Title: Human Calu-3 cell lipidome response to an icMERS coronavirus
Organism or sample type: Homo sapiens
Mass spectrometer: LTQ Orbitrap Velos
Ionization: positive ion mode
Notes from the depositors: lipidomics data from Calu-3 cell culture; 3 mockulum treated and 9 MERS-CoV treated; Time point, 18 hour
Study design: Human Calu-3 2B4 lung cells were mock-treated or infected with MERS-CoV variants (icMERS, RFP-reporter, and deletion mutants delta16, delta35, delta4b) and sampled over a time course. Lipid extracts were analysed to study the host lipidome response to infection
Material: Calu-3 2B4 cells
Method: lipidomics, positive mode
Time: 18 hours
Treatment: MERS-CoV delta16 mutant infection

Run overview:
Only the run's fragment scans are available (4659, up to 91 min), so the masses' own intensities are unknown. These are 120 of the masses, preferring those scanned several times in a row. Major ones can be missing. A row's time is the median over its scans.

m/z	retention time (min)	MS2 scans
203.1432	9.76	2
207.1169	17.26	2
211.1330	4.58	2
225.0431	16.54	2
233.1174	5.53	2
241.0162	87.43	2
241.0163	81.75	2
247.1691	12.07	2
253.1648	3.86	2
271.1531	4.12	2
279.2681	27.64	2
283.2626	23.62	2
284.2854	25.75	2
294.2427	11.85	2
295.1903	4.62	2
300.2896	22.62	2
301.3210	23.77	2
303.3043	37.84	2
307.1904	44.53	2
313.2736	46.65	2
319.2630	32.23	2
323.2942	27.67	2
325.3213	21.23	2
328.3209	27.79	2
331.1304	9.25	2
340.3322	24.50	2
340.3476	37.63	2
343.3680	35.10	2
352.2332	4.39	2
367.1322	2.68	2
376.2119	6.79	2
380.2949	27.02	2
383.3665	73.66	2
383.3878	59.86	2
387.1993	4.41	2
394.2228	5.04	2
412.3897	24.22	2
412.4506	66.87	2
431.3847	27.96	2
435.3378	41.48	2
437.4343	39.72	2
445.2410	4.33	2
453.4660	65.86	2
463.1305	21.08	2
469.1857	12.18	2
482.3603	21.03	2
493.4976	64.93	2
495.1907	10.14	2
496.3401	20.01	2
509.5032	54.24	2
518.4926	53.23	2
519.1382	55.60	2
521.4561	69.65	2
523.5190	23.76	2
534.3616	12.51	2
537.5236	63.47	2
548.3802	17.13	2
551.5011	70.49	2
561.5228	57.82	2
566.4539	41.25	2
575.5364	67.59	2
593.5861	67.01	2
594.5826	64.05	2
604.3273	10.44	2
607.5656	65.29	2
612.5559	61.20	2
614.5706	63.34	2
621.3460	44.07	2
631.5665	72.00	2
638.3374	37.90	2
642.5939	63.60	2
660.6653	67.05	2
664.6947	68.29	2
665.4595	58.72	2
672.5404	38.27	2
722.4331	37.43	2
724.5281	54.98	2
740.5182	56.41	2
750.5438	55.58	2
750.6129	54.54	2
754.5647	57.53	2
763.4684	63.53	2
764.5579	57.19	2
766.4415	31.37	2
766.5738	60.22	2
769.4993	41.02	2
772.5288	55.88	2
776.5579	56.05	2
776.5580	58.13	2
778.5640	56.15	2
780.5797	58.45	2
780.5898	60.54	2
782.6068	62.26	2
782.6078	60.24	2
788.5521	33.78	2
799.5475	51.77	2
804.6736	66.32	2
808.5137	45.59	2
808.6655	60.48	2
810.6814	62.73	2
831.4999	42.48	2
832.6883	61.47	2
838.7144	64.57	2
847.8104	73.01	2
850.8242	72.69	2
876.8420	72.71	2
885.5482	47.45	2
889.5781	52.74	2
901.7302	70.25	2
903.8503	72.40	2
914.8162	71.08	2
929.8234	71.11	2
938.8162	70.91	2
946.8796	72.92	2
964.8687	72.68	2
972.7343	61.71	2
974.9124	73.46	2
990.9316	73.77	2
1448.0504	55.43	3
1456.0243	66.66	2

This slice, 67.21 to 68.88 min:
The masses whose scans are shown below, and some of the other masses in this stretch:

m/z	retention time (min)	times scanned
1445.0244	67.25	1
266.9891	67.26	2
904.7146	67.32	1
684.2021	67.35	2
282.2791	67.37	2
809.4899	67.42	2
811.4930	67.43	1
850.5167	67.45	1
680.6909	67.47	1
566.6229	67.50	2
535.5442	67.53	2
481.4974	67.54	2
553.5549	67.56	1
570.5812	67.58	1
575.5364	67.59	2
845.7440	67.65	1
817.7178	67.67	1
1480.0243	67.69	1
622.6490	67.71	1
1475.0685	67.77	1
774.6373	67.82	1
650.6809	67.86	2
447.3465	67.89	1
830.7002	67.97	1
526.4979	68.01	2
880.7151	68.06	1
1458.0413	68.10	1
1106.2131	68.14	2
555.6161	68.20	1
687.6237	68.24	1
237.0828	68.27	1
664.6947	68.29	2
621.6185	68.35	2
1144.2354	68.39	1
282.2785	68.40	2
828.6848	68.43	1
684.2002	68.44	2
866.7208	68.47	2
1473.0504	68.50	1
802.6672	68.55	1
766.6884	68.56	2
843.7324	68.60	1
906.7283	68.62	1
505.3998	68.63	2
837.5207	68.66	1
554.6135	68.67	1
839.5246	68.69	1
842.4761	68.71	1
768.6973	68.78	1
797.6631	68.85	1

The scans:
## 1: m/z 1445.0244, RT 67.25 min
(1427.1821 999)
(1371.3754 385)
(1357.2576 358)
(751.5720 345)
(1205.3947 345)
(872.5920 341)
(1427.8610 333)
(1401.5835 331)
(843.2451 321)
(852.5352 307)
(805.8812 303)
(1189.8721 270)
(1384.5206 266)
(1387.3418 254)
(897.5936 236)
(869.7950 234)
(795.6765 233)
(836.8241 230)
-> Ion formula probably C77H149NNaO17P2+. Another ion of the same compound would help confirm this. Much of the strong signal is not assigned to this ion.

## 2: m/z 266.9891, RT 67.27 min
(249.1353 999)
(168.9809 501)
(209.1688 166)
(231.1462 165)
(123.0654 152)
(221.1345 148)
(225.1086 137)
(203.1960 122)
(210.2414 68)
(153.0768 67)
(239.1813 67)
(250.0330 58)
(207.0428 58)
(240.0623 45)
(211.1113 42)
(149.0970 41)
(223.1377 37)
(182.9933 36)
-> Likely inorganic or metal-containing ion. A better scan would help confirm this. Estimated probability 0.78.

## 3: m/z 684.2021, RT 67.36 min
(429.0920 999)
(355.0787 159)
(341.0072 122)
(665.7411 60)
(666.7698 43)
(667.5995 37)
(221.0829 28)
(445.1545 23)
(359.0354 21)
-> Likely siloxane background ion. A better scan would help confirm this. Estimated probability 0.93.

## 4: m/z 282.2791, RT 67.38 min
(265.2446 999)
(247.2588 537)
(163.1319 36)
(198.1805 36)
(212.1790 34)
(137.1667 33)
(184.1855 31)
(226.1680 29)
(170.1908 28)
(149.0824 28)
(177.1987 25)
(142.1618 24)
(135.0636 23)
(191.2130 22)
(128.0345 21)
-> Ion formula probably C18H36NO+. Much of the strong signal is not assigned to this ion.

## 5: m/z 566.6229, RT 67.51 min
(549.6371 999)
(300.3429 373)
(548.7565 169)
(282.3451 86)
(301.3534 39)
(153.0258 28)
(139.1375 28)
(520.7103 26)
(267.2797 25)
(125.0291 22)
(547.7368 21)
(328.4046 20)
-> Ion formula probably C38H80NO+. A better scan would help confirm this. Much of the strong signal is not assigned to this ion.

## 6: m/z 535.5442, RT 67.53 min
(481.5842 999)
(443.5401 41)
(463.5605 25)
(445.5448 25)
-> Likely inorganic or metal-containing ion. A better scan would help confirm this. Estimated probability 0.78.

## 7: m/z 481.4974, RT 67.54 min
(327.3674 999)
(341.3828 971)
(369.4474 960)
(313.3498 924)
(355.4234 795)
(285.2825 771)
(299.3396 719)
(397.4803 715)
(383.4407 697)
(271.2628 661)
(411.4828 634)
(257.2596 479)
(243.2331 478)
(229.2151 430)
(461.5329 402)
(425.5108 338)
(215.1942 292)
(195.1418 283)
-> Ion formula probably C32H65O2+. A better scan would help confirm this. Much of the strong signal is not assigned to this ion.

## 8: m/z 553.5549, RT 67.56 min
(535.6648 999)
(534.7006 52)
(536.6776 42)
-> Ion formula probably C36H73O3+. Another ion of the same compound would help confirm this.

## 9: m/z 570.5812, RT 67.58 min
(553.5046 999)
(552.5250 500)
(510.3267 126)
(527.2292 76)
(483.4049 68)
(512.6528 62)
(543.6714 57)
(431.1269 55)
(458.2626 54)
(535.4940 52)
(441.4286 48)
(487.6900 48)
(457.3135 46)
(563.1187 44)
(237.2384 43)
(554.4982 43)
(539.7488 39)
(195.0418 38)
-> Ion formula probably C36H76NO3+. A better scan would help confirm this.

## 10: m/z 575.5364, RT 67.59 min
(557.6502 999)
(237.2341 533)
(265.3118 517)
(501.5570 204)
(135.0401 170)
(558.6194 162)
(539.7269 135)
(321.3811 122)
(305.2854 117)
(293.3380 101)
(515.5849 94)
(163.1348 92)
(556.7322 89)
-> Ion formula probably C36H72NaO3+. Another ion of the same compound would help confirm this.

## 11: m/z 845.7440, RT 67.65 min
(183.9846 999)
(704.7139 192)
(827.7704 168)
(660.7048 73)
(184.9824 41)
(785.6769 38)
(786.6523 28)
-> Ion formula probably C49H102N2O6P+. A better scan would help confirm this. Much of the strong signal is not assigned to this ion.

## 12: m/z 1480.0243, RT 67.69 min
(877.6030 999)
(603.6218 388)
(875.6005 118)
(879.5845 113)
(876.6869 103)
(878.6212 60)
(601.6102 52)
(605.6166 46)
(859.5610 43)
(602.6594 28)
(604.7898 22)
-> Ion formula probably C81H150NaO17P2+. A better scan would help confirm this. Much of the strong signal is not assigned to this ion.

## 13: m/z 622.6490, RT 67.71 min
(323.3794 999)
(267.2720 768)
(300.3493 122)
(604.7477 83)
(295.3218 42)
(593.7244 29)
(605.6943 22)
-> Ion formula probably C41H84NO2+. A better scan would help confirm this. Much of the strong signal is not assigned to this ion.

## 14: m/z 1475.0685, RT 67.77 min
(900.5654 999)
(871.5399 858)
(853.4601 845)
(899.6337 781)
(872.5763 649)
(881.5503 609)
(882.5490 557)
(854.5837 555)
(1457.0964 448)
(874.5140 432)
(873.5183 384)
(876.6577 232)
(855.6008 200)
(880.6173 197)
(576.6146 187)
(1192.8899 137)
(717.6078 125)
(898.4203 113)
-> Ion formula probably C81H154NO17P2+. Much of the strong signal is not assigned to this ion.

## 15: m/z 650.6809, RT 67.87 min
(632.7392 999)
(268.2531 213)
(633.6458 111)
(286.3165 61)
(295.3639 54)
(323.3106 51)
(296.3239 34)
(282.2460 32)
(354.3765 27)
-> Composition C43H88NO2+; not identified further. A better scan would help confirm this. Much of the strong signal is not assigned to this ion.

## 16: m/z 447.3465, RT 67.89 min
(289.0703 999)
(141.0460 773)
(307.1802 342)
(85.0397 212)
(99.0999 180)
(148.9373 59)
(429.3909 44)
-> Ion formula probably C28H47O4+. A better scan would help confirm this. Much of the strong signal is not assigned to this ion.

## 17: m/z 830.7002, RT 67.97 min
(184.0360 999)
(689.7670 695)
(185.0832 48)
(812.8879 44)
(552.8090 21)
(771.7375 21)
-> Ion formula probably C48H97NO7P+. Another ion of the same compound would help confirm this.

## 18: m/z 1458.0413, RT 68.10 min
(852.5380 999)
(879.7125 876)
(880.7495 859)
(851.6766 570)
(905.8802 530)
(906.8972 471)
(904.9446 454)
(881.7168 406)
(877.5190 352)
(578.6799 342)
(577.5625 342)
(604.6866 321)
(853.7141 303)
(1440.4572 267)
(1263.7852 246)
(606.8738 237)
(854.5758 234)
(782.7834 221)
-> Ion formula probably C81H151O17P2+. Another ion of the same compound would help confirm this. Much of the strong signal is not assigned to this ion.

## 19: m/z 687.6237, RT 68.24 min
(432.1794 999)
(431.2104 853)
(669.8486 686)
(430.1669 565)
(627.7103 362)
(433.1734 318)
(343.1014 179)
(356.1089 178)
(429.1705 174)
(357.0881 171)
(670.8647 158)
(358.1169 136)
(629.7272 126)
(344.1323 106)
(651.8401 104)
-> Ion formula probably C43H84NaO4+. Another ion of the same compound would help confirm this.

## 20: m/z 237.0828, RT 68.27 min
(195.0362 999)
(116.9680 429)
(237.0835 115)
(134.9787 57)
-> Likely inorganic or metal-containing ion. Estimated probability 0.93.

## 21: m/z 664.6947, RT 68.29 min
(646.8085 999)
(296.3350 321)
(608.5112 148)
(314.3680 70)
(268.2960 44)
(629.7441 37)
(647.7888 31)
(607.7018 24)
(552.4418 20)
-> Composition C44H90NO2+; not identified further. A better scan would help confirm this. Much of the strong signal is not assigned to this ion.

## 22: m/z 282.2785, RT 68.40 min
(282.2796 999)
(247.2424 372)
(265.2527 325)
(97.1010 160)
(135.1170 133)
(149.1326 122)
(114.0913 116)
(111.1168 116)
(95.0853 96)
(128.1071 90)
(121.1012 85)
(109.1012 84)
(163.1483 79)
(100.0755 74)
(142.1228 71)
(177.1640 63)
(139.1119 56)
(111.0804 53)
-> Tentatively the lipid FA 18:1 amide (C18H35NO, [M+H]+). Estimated probability 0.61.
Peak assignments:
  282.2796: C18H36NO+ (precursor)
  265.2527: C18H33O+ (loss of NH3)
  247.2424: C18H31+ (loss of H2O + NH3)
  149.1326: C11H17+
  142.1228: C8H16NO+ (loss of C10H20)
  139.1119: C9H15O+ (loss of C9H21N)
  135.1170: C10H15+
  128.1071: C7H14NO+ (loss of C11H22)
  121.1012: C9H13+
  114.0913: C6H12NO+ (loss of C12H24)
  111.1168: C8H15+ (loss of C10H21NO)
  111.0804: C7H11O+ (loss of C11H25N)
  109.1012: C8H13+ (loss of C10H23NO)
  100.0755: C5H10NO+ (loss of C13H26)
  97.1010: C7H13+ (loss of C11H23NO)
  95.0853: C7H11+ (loss of C11H25NO)

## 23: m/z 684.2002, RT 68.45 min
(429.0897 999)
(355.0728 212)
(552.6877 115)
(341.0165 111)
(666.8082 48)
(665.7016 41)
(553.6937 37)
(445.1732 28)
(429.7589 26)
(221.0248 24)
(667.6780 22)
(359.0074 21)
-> Likely siloxane background ion. A better scan would help confirm this. Estimated probability 0.93.

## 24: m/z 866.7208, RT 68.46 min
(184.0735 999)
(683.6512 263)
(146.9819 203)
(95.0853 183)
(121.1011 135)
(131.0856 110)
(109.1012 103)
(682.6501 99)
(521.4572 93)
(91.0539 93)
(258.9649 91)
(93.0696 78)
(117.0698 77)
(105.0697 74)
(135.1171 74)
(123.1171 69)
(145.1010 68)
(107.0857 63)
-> Low-mass fragments fit 145.1010 C11H13+, 135.1171 C10H15+, 131.0856 C10H11+, 123.1171 C9H15+, 121.1011 C9H13+, 117.0698 C9H9+, 109.1012 C8H13+, 107.0857 C8H11+, 105.0697 C8H9+, 95.0853 C7H11+, 93.0696 C7H9+, 91.0539 C7H7+.

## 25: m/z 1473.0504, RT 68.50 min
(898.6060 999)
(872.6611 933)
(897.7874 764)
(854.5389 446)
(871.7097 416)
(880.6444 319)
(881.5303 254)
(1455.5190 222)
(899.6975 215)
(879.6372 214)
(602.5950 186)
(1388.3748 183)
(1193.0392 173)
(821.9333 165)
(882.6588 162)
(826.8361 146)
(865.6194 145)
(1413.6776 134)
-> Ion formula probably C81H152NO17P2+. A better scan would help confirm this. Much of the strong signal is not assigned to this ion.

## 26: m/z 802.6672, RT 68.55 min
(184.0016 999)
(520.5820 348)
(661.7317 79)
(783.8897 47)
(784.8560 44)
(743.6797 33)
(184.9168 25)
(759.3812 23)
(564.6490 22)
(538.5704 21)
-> Likely the lipid PC O-38:1 (C46H92NO7P, [M+H]+). A better scan would help confirm this. Estimated probability 0.78.
Peak assignments:
  520.5820: C36H74N+
  184.0016: C3H7NO6P+

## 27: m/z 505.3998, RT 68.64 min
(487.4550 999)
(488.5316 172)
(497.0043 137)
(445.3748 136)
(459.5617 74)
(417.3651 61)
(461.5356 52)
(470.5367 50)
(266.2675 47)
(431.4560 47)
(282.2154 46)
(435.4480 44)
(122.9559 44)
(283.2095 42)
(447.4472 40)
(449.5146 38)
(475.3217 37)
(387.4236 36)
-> Ion formula probably C30H53N2O4+. A better scan would help confirm this.

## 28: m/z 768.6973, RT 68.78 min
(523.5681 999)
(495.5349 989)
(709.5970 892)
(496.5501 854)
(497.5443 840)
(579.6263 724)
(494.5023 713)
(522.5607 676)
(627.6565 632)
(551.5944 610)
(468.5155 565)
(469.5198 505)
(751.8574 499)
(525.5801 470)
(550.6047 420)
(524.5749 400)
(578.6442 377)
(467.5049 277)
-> Ion formula probably C47H92NO6+. What was isolated is the M+2 isotope of that ion.

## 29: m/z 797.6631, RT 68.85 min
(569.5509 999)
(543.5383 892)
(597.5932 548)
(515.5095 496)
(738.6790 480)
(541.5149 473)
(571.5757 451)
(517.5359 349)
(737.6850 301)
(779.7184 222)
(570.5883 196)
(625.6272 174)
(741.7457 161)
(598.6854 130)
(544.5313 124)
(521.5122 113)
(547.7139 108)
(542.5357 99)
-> Composition C49H90NaO6+; not identified further. A better scan would help confirm this.

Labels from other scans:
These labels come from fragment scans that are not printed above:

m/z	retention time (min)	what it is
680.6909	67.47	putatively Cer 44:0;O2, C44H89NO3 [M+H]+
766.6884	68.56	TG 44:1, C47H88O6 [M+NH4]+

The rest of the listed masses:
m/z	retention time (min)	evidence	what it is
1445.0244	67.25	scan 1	tentatively C77H149NNaO17P2+ (the spectrum may be mixed)
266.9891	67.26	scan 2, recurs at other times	probably an inorganic or metal-containing ion (perhaps background, or a peak's tail)
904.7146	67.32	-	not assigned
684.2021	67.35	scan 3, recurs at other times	probably a siloxane background ion (perhaps background, or a peak's tail)
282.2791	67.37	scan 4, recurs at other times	tentatively C18H36NO+ (the spectrum may be mixed) (perhaps background, or a peak's tail)
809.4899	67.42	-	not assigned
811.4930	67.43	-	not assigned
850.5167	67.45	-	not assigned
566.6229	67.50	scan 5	tentatively C38H80NO+ (the spectrum may be mixed)
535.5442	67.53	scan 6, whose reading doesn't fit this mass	not assigned
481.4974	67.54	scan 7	tentatively C32H65O2+ (the spectrum may be mixed)
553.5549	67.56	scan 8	tentatively C36H73O3+
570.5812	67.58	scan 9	tentatively C36H76NO3+
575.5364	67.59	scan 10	tentatively C36H72NaO3+
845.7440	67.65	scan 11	tentatively C49H102N2O6P+ (the spectrum may be mixed)
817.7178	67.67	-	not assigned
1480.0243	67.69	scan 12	tentatively C81H150NaO17P2+ (the spectrum may be mixed)
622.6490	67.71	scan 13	tentatively C41H84NO2+ (the spectrum may be mixed)
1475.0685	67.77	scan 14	tentatively C81H154NO17P2+ (the spectrum may be mixed)
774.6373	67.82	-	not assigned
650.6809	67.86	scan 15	probably C43H88NO2+ (the spectrum may be mixed)
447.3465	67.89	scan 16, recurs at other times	tentatively C28H47O4+ (the spectrum may be mixed) (perhaps background, or a peak's tail)
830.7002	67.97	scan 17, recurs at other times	tentatively C48H97NO7P+ (perhaps background, or a peak's tail)
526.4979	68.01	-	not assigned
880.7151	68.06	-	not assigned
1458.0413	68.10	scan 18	tentatively C81H151O17P2+ (the spectrum may be mixed)
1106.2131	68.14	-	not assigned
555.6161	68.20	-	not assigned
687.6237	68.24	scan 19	tentatively C43H84NaO4+
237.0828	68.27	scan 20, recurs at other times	probably an inorganic or metal-containing ion (perhaps background, or a peak's tail)
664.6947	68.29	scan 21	probably C44H90NO2+ (the spectrum may be mixed)
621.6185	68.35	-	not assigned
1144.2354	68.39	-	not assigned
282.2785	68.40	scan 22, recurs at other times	tentatively FA 18:1 amide, C18H35NO [M+H]+, usually a lab contaminant (perhaps background, or a peak's tail)
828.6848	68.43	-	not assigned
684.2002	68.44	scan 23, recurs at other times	probably a siloxane background ion (perhaps background, or a peak's tail)
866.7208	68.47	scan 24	not assigned
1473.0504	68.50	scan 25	tentatively C81H152NO17P2+ (the spectrum may be mixed)
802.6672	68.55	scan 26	likely PC O-38:1, C46H92NO7P [M+H]+
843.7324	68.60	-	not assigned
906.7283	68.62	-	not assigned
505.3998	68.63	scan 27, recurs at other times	tentatively C30H53N2O4+ (perhaps background, or a peak's tail)
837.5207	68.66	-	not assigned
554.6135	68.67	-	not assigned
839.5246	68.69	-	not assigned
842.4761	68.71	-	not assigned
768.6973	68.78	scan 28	perhaps an isotope peak of C47H92NO6+
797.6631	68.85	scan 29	probably C49H90NaO6+